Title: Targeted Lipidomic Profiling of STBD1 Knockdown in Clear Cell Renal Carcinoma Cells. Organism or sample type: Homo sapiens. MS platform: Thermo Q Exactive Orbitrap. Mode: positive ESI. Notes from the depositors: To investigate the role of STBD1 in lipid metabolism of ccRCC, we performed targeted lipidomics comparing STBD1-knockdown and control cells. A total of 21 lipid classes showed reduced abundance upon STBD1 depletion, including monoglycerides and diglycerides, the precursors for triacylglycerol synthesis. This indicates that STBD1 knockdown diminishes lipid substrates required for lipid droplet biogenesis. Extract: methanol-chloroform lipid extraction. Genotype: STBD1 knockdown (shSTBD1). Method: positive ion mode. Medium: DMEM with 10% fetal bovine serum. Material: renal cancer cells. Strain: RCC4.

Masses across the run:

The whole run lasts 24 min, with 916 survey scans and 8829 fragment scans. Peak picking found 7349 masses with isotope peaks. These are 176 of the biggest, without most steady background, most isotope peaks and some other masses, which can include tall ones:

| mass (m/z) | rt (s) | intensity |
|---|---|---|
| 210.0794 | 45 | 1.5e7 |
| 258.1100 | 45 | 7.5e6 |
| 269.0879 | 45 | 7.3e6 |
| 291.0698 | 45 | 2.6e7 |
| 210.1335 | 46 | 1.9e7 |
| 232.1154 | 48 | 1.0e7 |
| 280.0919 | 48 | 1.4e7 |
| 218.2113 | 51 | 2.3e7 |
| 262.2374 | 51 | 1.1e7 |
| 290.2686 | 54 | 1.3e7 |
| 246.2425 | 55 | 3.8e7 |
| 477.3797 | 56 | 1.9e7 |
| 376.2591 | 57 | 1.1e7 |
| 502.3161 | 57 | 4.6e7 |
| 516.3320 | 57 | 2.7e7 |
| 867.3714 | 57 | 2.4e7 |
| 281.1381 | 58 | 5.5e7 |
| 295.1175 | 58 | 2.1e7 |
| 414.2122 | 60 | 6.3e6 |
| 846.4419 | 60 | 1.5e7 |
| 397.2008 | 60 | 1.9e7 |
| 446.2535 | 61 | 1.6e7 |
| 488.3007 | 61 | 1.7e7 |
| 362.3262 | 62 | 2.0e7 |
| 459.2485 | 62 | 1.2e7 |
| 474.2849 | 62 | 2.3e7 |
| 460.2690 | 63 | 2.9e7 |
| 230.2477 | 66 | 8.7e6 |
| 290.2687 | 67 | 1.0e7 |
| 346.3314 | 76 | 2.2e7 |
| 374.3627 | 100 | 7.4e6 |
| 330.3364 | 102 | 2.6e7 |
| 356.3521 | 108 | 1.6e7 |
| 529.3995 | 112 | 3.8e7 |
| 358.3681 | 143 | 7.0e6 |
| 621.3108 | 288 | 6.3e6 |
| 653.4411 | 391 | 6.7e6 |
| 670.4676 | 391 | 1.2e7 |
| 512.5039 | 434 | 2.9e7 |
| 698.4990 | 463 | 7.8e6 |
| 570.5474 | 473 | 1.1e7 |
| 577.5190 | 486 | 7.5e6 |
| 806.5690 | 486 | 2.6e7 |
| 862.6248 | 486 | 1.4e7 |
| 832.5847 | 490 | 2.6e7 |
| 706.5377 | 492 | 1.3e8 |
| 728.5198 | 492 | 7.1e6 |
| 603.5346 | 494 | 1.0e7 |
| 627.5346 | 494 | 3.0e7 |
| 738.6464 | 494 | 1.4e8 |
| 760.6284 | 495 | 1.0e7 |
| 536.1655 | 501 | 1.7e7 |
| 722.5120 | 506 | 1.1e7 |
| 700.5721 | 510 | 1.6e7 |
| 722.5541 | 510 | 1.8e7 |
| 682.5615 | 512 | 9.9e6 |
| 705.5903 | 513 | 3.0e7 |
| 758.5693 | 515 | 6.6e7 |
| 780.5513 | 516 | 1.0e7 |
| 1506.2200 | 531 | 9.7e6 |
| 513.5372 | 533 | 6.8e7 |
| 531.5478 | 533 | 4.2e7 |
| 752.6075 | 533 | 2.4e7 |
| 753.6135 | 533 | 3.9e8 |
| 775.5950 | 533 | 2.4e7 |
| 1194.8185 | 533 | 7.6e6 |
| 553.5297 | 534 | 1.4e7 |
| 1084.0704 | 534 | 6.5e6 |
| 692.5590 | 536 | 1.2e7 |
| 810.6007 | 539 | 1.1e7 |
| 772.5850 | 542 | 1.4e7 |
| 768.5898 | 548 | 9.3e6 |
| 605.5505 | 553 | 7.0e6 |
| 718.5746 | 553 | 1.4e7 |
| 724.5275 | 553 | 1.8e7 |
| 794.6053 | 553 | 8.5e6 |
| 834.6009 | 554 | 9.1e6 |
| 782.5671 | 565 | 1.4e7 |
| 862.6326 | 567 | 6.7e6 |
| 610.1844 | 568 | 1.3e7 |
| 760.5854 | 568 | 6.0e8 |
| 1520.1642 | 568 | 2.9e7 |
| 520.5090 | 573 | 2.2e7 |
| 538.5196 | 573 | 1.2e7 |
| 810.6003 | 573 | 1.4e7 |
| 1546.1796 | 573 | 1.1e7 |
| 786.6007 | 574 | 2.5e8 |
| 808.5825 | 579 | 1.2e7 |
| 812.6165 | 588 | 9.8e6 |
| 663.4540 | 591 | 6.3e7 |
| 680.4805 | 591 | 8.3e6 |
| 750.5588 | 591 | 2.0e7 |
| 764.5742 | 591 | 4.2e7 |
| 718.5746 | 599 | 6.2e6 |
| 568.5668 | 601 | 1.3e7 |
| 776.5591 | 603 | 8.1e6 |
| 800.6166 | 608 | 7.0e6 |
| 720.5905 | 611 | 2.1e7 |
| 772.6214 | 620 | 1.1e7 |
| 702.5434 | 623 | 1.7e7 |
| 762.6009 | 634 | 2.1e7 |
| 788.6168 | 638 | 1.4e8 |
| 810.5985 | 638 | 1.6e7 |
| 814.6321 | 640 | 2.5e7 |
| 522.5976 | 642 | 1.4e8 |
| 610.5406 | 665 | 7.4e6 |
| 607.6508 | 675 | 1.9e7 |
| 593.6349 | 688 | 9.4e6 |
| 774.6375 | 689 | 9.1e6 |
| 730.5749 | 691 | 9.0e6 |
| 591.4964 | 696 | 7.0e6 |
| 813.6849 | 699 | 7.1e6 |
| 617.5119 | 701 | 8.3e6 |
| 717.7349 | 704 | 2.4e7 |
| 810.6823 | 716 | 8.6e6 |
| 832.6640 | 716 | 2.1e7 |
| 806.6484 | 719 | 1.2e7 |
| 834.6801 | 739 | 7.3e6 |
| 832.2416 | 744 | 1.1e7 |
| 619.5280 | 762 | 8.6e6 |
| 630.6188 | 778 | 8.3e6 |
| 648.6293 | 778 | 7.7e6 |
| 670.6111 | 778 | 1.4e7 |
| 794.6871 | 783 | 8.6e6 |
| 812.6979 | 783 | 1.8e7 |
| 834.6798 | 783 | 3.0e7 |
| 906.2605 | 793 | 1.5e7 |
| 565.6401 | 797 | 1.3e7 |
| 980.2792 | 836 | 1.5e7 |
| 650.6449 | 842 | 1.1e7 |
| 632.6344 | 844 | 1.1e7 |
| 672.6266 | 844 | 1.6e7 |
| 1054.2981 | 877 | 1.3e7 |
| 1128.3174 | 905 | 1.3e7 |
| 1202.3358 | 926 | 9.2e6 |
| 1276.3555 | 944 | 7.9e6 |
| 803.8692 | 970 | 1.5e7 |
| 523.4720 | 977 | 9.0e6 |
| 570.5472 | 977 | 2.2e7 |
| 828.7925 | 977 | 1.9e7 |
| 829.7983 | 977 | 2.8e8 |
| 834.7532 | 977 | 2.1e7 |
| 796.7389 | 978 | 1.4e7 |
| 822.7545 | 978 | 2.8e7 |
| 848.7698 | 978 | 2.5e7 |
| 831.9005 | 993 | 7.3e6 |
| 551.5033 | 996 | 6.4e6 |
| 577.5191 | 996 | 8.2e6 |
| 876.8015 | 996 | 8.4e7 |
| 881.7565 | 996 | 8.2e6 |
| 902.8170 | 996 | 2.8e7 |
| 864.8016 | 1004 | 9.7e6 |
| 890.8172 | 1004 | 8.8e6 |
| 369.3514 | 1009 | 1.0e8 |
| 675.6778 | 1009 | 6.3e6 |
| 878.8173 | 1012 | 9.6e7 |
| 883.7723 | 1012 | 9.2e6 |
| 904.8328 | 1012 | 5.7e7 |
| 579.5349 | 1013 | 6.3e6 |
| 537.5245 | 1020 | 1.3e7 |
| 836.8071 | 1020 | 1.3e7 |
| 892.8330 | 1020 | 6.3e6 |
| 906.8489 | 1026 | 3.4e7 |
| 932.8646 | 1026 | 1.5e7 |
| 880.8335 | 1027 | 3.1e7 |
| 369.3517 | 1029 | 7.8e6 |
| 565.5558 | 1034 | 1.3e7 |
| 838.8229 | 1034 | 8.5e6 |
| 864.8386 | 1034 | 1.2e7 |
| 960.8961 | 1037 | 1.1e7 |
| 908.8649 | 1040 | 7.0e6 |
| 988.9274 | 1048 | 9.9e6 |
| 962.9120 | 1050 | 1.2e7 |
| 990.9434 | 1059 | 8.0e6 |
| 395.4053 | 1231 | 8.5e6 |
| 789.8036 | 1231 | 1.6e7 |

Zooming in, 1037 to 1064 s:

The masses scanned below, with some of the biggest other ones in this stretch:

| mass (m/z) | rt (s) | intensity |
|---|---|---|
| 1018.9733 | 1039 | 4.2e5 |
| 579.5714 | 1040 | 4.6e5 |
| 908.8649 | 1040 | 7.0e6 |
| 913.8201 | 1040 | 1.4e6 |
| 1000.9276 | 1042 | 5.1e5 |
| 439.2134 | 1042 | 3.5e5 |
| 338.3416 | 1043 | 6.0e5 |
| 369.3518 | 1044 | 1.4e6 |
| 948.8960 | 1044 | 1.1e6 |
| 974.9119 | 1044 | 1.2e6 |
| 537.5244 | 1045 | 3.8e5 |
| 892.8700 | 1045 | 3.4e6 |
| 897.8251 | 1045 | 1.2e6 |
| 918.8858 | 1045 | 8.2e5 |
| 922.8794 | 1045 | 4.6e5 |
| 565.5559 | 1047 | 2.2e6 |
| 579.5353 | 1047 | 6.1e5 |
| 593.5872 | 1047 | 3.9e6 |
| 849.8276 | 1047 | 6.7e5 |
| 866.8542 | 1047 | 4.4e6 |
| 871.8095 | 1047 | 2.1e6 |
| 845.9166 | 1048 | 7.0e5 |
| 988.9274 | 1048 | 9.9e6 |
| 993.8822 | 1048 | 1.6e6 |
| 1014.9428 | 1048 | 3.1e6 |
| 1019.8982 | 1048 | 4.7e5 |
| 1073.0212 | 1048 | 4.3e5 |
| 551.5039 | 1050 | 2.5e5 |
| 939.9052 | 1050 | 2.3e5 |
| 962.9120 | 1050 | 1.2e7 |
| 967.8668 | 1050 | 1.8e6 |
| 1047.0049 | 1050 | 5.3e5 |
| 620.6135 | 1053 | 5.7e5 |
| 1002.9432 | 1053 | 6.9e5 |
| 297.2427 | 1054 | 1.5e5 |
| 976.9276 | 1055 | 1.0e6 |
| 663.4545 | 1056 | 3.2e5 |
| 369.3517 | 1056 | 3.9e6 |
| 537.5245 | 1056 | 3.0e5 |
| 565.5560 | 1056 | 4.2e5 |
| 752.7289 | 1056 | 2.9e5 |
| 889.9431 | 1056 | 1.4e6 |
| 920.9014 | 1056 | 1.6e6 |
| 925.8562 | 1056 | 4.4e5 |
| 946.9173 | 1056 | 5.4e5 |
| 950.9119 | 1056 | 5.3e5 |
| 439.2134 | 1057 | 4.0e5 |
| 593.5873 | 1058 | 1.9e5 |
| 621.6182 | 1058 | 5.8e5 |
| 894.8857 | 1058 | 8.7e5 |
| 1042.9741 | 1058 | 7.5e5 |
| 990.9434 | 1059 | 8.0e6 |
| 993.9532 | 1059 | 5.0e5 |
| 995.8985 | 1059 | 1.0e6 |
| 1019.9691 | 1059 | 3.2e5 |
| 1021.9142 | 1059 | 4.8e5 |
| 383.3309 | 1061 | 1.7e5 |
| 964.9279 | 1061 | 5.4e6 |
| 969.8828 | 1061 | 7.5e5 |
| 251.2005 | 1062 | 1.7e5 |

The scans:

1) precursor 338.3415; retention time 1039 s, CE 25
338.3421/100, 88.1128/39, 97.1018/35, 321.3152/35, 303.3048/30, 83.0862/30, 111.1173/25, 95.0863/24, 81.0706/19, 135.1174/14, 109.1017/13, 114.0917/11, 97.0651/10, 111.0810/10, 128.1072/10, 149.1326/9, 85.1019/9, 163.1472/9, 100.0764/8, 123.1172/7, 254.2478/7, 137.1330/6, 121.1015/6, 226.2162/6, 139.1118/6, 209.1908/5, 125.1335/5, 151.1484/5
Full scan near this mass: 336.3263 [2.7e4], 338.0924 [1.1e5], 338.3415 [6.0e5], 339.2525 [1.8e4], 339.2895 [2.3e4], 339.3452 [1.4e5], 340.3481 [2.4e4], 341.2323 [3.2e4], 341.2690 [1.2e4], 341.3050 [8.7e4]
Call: Ion C22H44NO+, likely [M+H]+ of C22H43NO; structure open. (p = 0.94). Class: Fatty Acyls.
Peak assignments:
  81.0706 = C6H9+
  83.0862 = C6H11+
  85.1019 = C6H13+
  88.1128 = C5H14N+
  95.0863 = C7H11+
  97.0651 = C6H9O+
  97.1018 = C7H13+
  100.0764 = C5H10NO+
  109.1017 = C8H13+
  111.0810 = C7H11O+
  111.1173 = C8H15+
  114.0917 = C6H12NO+
  121.1015 = C9H13+
  123.1172 = C9H15+
  125.1335 = C9H17+
  128.1072 = C7H14NO+
  135.1174 = C10H15+
  137.1330 = C10H17+
  139.1118 = C9H15O+
  149.1326 = C11H17+
  151.1484 = C11H19+
  209.1908 = C14H25O+
  338.3421 = C22H44NO+ (precursor)

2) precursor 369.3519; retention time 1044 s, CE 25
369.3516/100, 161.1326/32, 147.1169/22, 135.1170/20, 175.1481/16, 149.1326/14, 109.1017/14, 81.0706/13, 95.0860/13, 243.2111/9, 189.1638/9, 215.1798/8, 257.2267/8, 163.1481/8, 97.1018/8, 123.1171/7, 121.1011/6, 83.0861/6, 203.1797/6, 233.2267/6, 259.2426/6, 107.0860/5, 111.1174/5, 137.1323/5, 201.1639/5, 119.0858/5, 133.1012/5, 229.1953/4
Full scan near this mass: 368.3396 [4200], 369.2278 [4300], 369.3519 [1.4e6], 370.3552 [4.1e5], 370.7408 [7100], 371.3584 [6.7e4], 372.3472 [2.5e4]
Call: [M+H-H2O]+ of C27H46O; best candidate, uncertain: Cholesterol, CC(C)CCCC(C)C1CCC2C3CC=C4CC(O)CCC4(C)C3CCC12C. (p = 0.55). Class: Steroids and steroid derivatives.
Candidates for C27H46O [M+H-H2O]+, with the chance of each:
  Cholesterol, CC(C)CCCC(C)C1CCC2C3CC=C4CC(O)CCC4(C)C3CCC12C, p=0.55
  other, p=0.45
Peak assignments:
  81.0706 = C6H9+
  83.0861 = C6H11+
  95.0860 = C7H11+
  97.1018 = C7H13+
  107.0860 = C8H11+
  109.1017 = C8H13+
  111.1174 = C8H15+
  119.0858 = C9H11+
  121.1011 = C9H13+
  123.1171 = C9H15+
  133.1012 = C10H13+
  135.1170 = C10H15+
  137.1323 = C10H17+
  147.1169 = C11H15+
  149.1326 = C11H17+
  161.1326 = C12H17+
  163.1481 = C12H19+
  175.1481 = C13H19+
  189.1638 = C14H21+
  201.1639 = C15H21+
  203.1797 = C15H23+
  215.1798 = C16H23+
  229.1953 = C17H25+
  233.2267 = C17H29+
  243.2111 = C18H27+
  257.2267 = C19H29+
  259.2426 = C19H31+
  369.3516 = C27H45+ (precursor)

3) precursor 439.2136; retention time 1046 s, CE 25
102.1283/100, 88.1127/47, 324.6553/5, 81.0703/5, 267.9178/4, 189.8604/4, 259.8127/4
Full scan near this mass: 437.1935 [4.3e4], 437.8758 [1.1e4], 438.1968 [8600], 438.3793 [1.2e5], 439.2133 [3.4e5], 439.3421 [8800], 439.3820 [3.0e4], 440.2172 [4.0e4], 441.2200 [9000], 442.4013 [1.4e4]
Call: Fragments with one fitting formula: 102.1283 C6H16N+, 88.1127 C5H14N+.

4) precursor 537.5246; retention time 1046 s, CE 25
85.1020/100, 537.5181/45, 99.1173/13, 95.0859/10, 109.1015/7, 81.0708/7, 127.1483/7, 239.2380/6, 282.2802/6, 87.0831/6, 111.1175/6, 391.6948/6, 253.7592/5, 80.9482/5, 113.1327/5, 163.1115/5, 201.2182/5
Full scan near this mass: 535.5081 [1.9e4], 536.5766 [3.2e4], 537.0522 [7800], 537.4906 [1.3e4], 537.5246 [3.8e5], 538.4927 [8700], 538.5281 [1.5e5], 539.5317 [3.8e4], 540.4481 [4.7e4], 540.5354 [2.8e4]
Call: Ion formula probably C35H69O3+. A better scan would help confirm this. (p = 0.85).
Peak assignments:
  81.0708 = C6H9+
  85.1020 = C6H13+
  95.0859 = C7H11+
  99.1173 = C7H15+
  109.1015 = C8H13+
  111.1175 = C8H15+
  113.1327 = C8H17+
  127.1483 = C9H19+
  239.2380 = C16H31O+

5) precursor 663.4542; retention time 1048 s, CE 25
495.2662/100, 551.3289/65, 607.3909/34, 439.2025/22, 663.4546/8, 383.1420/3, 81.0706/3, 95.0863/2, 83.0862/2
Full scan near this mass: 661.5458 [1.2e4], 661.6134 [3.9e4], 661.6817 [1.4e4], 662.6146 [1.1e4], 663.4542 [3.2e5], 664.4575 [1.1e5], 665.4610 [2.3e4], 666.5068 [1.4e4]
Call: [M+H]+ of C42H63O4P, probably Tris(2,4-di-tert-butylphenyl)phosphate, CC(C)(C)c1ccc(OP(=O)(Oc2ccc(C(C)(C)C)cc2C(C)(C)C)Oc2ccc(C(C)(C)C)cc2C(C)(C)C)c(C(C)(C)C)c1.

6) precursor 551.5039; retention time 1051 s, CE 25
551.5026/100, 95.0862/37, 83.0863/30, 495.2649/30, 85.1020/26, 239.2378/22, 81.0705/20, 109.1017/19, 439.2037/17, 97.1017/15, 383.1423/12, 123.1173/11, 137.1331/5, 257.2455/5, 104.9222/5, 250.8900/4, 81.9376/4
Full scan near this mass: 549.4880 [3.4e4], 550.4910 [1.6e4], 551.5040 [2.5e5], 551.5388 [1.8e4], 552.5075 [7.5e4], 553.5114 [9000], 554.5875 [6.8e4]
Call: Fragments with one fitting formula: 137.1331 C10H17+, 123.1173 C9H15+, 109.1017 C8H13+, 97.1017 C7H13+, 95.0862 C7H11+, 85.1020 C6H13+, 83.0863 C6H11+, 81.0705 C6H9+.

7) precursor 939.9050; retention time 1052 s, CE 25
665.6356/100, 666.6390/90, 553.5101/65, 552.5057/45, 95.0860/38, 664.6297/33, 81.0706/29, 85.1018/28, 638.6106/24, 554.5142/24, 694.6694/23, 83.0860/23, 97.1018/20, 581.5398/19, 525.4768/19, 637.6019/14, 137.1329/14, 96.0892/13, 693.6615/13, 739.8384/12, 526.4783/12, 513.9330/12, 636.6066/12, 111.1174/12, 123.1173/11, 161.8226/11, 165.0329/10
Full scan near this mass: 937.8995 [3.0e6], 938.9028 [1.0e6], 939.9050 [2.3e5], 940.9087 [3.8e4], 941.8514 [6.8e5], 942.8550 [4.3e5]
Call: Composition C58H119N2O6+; not identified further. Another ion of the same compound would help confirm this. (p = 0.93).
Peak assignments:
  81.0706 = C6H9+
  83.0860 = C6H11+
  85.1018 = C6H13+
  95.0860 = C7H11+
  97.1018 = C7H13+
  111.1174 = C8H15+
  123.1173 = C9H15+
  137.1329 = C10H17+
  638.6106 = C40H80NO4+

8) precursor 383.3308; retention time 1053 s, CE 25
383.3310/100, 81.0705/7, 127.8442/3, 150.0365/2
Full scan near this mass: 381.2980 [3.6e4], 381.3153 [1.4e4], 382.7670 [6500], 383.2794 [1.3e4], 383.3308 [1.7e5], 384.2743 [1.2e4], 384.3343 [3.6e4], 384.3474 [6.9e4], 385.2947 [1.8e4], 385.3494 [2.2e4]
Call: Ion formula probably C27H43O+. (p = 0.73). Class: Steroids and steroid derivatives.
Peak assignments:
  81.0705 = C6H9+
  383.3310 = C27H43O+ (precursor)

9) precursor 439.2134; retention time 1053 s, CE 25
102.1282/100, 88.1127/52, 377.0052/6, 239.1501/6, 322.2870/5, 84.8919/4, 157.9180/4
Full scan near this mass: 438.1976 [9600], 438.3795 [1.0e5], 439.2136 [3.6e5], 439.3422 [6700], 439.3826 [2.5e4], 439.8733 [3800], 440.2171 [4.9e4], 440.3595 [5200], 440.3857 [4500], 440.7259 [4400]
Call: Formula candidates: C27H27N4O2+ 0.19. Fragments with one fitting formula: 102.1282 C6H16N+, 88.1127 C5H14N+.

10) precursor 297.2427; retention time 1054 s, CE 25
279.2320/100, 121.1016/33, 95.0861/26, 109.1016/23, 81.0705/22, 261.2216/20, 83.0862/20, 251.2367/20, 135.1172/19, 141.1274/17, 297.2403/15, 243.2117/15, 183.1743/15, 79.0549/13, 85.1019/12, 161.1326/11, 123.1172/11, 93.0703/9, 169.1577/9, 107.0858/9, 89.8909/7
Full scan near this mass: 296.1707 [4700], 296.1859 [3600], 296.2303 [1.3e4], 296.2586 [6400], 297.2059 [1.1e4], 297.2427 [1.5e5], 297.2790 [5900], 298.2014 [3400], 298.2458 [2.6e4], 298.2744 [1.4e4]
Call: Composition C18H33O3+; not identified further. (p = 1.00).
Peak assignments:
  79.0549 = C6H7+
  81.0705 = C6H9+
  83.0862 = C6H11+
  85.1019 = C6H13+
  93.0703 = C7H9+
  95.0861 = C7H11+
  107.0858 = C8H11+
  109.1016 = C8H13+
  121.1016 = C9H13+
  123.1172 = C9H15+
  135.1172 = C10H15+
  141.1274 = C9H17O+
  161.1326 = C12H17+
  183.1743 = C12H23O+
  243.2117 = C18H27+
  261.2216 = C18H29O+
  297.2403 = C18H33O3+ (precursor)

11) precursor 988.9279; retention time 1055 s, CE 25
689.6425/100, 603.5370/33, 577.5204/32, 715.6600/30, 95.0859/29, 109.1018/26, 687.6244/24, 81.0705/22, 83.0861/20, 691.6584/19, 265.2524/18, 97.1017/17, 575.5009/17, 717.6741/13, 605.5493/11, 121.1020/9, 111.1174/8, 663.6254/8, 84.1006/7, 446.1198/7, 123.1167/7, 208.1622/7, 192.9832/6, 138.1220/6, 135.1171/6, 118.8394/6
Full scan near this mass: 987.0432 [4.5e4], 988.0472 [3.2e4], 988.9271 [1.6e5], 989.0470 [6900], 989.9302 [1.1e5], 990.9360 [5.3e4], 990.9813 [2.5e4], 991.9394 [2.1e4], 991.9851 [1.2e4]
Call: Composition C63H122NO6+; not identified further.

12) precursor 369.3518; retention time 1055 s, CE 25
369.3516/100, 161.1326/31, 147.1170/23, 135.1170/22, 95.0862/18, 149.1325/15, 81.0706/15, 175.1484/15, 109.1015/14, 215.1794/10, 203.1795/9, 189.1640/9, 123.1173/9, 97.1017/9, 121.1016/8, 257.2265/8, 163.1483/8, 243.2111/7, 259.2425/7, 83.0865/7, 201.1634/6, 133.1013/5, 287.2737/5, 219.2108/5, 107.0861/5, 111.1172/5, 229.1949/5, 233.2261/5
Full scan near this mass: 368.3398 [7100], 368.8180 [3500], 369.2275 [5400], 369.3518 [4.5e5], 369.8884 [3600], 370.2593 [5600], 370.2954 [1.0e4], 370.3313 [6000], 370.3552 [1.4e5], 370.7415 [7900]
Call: [M+H-2H2O]+ of C27H48O2; a weak lead is 5-beta-cholestan-3-beta,6-beta-diol, CC(C)CCCC(C)C1CCC2C3CC(O)C4CC(O)CCC4(C)C3CCC12C or something close to it. (p = 0.68). Class: Steroids and steroid derivatives.
Peak assignments:
  81.0706 = C6H9+
  83.0865 = C6H11+
  95.0862 = C7H11+
  97.1017 = C7H13+
  107.0861 = C8H11+
  109.1015 = C8H13+
  111.1172 = C8H15+
  121.1016 = C9H13+
  123.1173 = C9H15+
  133.1013 = C10H13+
  135.1170 = C10H15+
  147.1170 = C11H15+
  149.1325 = C11H17+
  161.1326 = C12H17+
  163.1483 = C12H19+
  175.1484 = C13H19+
  189.1640 = C14H21+
  203.1795 = C15H23+
  243.2111 = C18H27+
  259.2425 = C19H31+
  369.3516 = C27H45+ (precursor)

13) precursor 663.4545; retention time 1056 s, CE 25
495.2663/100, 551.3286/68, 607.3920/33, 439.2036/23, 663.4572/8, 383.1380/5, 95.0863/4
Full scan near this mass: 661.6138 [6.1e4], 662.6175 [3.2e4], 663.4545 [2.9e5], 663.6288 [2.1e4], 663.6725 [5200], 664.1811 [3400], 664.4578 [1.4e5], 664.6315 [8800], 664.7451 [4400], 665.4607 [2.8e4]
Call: [M+H]+ of C42H63O4P, probably Tris(2,4-di-tert-butylphenyl)phosphate, CC(C)(C)c1ccc(OP(=O)(Oc2ccc(C(C)(C)C)cc2C(C)(C)C)Oc2ccc(C(C)(C)C)cc2C(C)(C)C)c(C(C)(C)C)c1.

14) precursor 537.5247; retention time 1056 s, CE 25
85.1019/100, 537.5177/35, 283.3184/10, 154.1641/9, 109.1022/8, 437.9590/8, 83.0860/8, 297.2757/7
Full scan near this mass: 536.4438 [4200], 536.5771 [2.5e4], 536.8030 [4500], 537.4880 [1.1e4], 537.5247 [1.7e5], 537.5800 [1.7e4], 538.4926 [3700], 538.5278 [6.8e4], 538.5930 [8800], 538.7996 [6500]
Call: Ion formula probably C35H69O3+. A better scan would help confirm this. (p = 0.85).
Peak assignments:
  83.0860 = C6H11+
  85.1019 = C6H13+
  109.1022 = C8H13+

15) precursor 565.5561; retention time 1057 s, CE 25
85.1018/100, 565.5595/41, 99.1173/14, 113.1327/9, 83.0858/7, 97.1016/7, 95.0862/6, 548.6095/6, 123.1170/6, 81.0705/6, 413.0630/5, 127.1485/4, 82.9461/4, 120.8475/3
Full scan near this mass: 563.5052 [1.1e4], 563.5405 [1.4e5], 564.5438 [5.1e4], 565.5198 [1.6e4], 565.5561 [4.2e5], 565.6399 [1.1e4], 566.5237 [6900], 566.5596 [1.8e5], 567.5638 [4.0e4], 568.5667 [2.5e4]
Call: Ion formula probably C37H73O3+. A better scan would help confirm this. (p = 0.86).
Peak assignments:
  81.0705 = C6H9+
  83.0858 = C6H11+
  85.1018 = C6H13+
  95.0862 = C7H11+
  97.1016 = C7H13+
  99.1173 = C7H15+
  113.1327 = C8H17+
  123.1170 = C9H15+
  127.1485 = C9H19+
  565.5595 = C37H73O3+ (precursor)

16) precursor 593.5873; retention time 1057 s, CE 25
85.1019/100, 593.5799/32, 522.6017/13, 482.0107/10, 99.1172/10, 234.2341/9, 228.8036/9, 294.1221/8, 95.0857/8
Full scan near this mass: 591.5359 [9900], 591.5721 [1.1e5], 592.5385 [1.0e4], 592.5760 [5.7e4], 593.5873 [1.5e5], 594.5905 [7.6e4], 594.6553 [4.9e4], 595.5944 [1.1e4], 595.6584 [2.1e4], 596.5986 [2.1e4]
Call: Ion formula probably C39H77O3+. (p = 0.59).
Candidates for C39H76O3 [M+H]+, with the chance of each:
  19-(hydroxymethyl)octatriacontane-18,21-dione, CCCCCCCCCCCCCCCCCC(=O)CC(CO)C(=O)CCCCCCCCCCCCCCCCC, p=0.09
  18-hydroxyoctadecyl 2-prop-2-enyloctadecanoate, C=CCC(CCCCCCCCCCCCCCCC)C(=O)OCCCCCCCCCCCCCCCCCCO, p=0.03
  other, p=0.88
Peak assignments:
  85.1019 = C6H13+
  95.0857 = C7H11+
  99.1172 = C7H15+

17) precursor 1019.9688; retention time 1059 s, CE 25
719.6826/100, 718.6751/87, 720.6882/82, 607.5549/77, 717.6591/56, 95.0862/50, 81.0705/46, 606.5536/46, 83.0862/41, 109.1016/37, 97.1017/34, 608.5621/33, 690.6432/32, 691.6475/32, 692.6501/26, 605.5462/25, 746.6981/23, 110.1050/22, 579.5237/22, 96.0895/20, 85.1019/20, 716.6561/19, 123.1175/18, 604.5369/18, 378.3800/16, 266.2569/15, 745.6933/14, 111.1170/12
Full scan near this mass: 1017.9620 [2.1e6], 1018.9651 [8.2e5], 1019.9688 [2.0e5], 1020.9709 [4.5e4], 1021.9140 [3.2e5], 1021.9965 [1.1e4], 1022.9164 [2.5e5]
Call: Composition C64H127N2O6+; not identified further. Another ion of the same compound would help confirm this. (p = 0.97).
Peak assignments:
  81.0705 = C6H9+
  83.0862 = C6H11+
  85.1019 = C6H13+
  95.0862 = C7H11+
  97.1017 = C7H13+
  109.1016 = C8H13+
  111.1170 = C8H15+
  123.1175 = C9H15+
  690.6432 = C44H84NO4+
  718.6751 = C46H88NO4+
  720.6882 = C46H90NO4+

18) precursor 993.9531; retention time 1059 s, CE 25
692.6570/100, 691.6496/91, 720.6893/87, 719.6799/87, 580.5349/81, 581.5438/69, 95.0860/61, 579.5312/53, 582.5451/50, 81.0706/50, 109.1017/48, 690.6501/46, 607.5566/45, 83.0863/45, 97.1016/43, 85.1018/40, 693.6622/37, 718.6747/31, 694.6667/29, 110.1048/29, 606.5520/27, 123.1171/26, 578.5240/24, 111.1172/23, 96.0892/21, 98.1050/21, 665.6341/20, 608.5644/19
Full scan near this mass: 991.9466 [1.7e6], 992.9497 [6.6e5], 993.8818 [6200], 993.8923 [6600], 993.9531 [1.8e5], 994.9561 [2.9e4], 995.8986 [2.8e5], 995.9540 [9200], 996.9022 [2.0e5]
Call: Composition C62H125N2O6+; not identified further. Another ion of the same compound would help confirm this. (p = 0.95).
Peak assignments:
  81.0706 = C6H9+
  83.0863 = C6H11+
  85.1018 = C6H13+
  95.0860 = C7H11+
  97.1016 = C7H13+
  109.1017 = C8H13+
  111.1172 = C8H15+
  123.1171 = C9H15+
  608.5644 = C38H74NO4+
  692.6570 = C44H86NO4+
  720.6893 = C46H90NO4+

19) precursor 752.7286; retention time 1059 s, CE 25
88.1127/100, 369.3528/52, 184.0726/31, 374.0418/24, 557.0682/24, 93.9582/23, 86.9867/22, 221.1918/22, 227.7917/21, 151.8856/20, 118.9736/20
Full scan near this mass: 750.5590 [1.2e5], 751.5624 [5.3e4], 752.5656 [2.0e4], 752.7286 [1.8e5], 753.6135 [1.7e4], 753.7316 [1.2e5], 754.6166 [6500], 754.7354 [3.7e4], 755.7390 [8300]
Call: Precursor ion composition C51H94NO2+; no structure assigned.
Peak assignments:
  221.1918 = C15H25O+
  369.3528 = C27H45+

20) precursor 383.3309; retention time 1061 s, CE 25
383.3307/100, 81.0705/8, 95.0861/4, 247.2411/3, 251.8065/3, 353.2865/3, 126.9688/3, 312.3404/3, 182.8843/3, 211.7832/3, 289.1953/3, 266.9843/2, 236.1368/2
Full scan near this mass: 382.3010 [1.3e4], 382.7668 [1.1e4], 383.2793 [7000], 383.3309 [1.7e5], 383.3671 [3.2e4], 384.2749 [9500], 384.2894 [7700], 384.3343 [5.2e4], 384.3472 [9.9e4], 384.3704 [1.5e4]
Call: Ion formula probably C27H43O+.

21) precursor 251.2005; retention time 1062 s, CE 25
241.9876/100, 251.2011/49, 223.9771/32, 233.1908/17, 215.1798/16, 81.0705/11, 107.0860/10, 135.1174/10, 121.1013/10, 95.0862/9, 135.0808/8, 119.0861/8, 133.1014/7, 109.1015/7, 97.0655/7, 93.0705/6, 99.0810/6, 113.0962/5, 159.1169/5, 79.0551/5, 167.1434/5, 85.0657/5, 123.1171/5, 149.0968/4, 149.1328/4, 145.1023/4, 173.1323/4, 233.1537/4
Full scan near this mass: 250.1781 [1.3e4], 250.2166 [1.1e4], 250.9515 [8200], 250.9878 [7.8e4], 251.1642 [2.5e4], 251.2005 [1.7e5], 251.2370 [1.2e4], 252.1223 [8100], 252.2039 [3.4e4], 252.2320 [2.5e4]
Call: Composition C16H27O2+; not identified further.

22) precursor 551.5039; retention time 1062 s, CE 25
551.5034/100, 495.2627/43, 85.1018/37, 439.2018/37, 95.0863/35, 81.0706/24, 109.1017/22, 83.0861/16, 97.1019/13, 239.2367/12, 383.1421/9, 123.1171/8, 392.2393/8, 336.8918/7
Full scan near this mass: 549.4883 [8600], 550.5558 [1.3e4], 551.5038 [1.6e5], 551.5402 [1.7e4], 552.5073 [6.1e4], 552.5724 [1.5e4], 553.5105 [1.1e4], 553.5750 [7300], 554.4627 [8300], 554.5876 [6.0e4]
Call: Composition C35H67O4+; not identified further. (p = 1.00).
Peak assignments:
  81.0706 = C6H9+
  83.0861 = C6H11+
  85.1018 = C6H13+
  95.0863 = C7H11+
  97.1019 = C7H13+
  109.1017 = C8H13+
  123.1171 = C9H15+
  551.5034 = C35H67O4+ (precursor)

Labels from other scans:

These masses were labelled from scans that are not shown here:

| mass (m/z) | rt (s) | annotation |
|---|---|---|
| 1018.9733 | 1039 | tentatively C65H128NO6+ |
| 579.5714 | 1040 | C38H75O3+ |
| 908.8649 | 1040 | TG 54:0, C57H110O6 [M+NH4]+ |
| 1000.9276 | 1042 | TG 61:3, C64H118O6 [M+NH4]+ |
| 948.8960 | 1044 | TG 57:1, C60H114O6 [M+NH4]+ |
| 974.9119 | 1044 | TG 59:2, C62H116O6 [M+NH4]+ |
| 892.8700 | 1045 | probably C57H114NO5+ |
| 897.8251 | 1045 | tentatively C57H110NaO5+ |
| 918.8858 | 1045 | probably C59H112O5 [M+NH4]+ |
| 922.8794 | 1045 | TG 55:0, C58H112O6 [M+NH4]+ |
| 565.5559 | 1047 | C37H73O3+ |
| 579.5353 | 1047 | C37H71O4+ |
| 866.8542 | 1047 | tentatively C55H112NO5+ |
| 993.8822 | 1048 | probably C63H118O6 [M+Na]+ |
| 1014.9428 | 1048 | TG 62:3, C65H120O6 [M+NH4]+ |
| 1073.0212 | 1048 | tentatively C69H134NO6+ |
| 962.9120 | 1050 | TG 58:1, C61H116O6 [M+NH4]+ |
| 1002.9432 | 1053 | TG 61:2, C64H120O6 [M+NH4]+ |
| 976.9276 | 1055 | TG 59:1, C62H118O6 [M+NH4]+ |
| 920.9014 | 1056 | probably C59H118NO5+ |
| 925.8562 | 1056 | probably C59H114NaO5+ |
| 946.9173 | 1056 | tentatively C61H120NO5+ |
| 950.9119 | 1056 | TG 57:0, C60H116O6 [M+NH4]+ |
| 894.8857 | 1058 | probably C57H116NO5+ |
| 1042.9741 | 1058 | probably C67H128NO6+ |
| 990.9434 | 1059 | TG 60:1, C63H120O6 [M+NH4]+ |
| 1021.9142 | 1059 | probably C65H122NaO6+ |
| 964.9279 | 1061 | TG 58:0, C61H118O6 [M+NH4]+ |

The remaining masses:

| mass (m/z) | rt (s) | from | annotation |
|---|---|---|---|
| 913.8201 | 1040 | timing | probably [M+Na]+ of the molecule that gives 908.8649 (TG 54:0) |
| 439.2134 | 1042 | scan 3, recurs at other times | unassigned (perhaps background, or a peak's tail) |
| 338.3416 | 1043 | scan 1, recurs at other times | probably C22H43NO [M+H]+ (perhaps background, or a peak's tail) |
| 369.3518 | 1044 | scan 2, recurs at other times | tentatively Cholesterol, C27H46O [M+H-H2O]+ (perhaps background, or a peak's tail) |
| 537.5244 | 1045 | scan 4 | tentatively C35H69O3+ |
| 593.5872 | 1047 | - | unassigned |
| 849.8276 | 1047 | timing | probably [M+H]+ of the molecule that gives 866.8542 (tentatively C55H108O5) |
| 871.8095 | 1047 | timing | probably [M+Na]+ of the molecule that gives 866.8542 (tentatively C55H108O5) |
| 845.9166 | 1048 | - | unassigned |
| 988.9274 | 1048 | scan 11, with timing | probably [M+NH4]+ of the molecule that gives 993.8822 (C63H118O6) |
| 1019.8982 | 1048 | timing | probably [M+Na]+ of the molecule that gives 1014.9428 (TG 62:3) |
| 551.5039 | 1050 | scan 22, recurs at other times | C35H67O4+ (perhaps background, or a peak's tail) |
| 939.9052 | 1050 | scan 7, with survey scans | probably an isotope peak of 936.8962, and not the ion that its scan alone suggests |
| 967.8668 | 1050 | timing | probably [M+Na]+ of the molecule that gives 962.9120 (TG 58:1) |
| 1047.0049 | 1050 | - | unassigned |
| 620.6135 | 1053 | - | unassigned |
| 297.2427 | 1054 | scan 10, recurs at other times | C18H33O3+ (perhaps background, or a peak's tail) |
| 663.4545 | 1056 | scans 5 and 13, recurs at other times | likely Tris(2,4-di-tert-butylphenyl)phosphate, C42H63O4P [M+H]+, usually a lab contaminant (perhaps background, or a peak's tail) |
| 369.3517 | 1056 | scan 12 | tentatively 5-beta-cholestan-3-beta,6-beta-diol or an isomer, C27H48O2 [M+H-2H2O]+ |
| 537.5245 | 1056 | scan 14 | tentatively C35H69O3+ |
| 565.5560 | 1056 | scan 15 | tentatively C37H73O3+ |
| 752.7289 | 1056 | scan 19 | C51H94NO2+ |
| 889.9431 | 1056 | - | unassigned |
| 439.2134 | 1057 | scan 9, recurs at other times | unassigned (perhaps background, or a peak's tail) |
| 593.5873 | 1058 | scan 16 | tentatively C39H77O3+ |
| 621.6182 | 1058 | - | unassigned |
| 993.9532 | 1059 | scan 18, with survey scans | probably an isotope peak of 990.9434, and not the ion that its scan alone suggests |
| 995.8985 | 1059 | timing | probably [M+Na]+ of the molecule that gives 990.9434 (TG 60:1) |
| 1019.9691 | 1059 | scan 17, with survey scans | probably an isotope peak of 1016.9588, and not the ion that its scan alone suggests |
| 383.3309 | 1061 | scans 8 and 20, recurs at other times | tentatively C27H43O+ (perhaps background, or a peak's tail) |
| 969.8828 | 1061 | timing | probably [M+Na]+ of the molecule that gives 964.9279 (TG 58:0) |
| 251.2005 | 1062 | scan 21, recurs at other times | probably C16H27O2+ (perhaps background, or a peak's tail) |

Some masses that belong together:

- At 1040 s, 2 masses probably come from one molecule, TG 54:0 (C57H110O6): 908.8649 [M+NH4]+ and 913.8201 [M+Na]+.
- At 1047 s, 3 masses probably come from one molecule, C55H108O5: 866.8542 [M+NH4]+, 849.8276 [M+H]+ and 871.8095 [M+Na]+.
- At 1048 s, 2 masses probably come from one molecule, TG 62:3 (C65H120O6): 1014.9428 [M+NH4]+ and 1019.8982 [M+Na]+.
- At 1048 s, 2 masses probably come from one molecule, C63H118O6: 993.8822 [M+Na]+ and 988.9274 [M+NH4]+.
- At 1050 s, 2 masses probably come from one molecule, TG 58:1 (C61H116O6): 962.9120 [M+NH4]+ and 967.8668 [M+Na]+.
- At 1059 s, 2 masses probably come from one molecule, TG 60:1 (C63H120O6): 990.9434 [M+NH4]+ and 995.8985 [M+Na]+.
- At 1061 s, 2 masses probably come from one molecule, TG 58:0 (C61H118O6): 964.9279 [M+NH4]+ and 969.8828 [M+Na]+.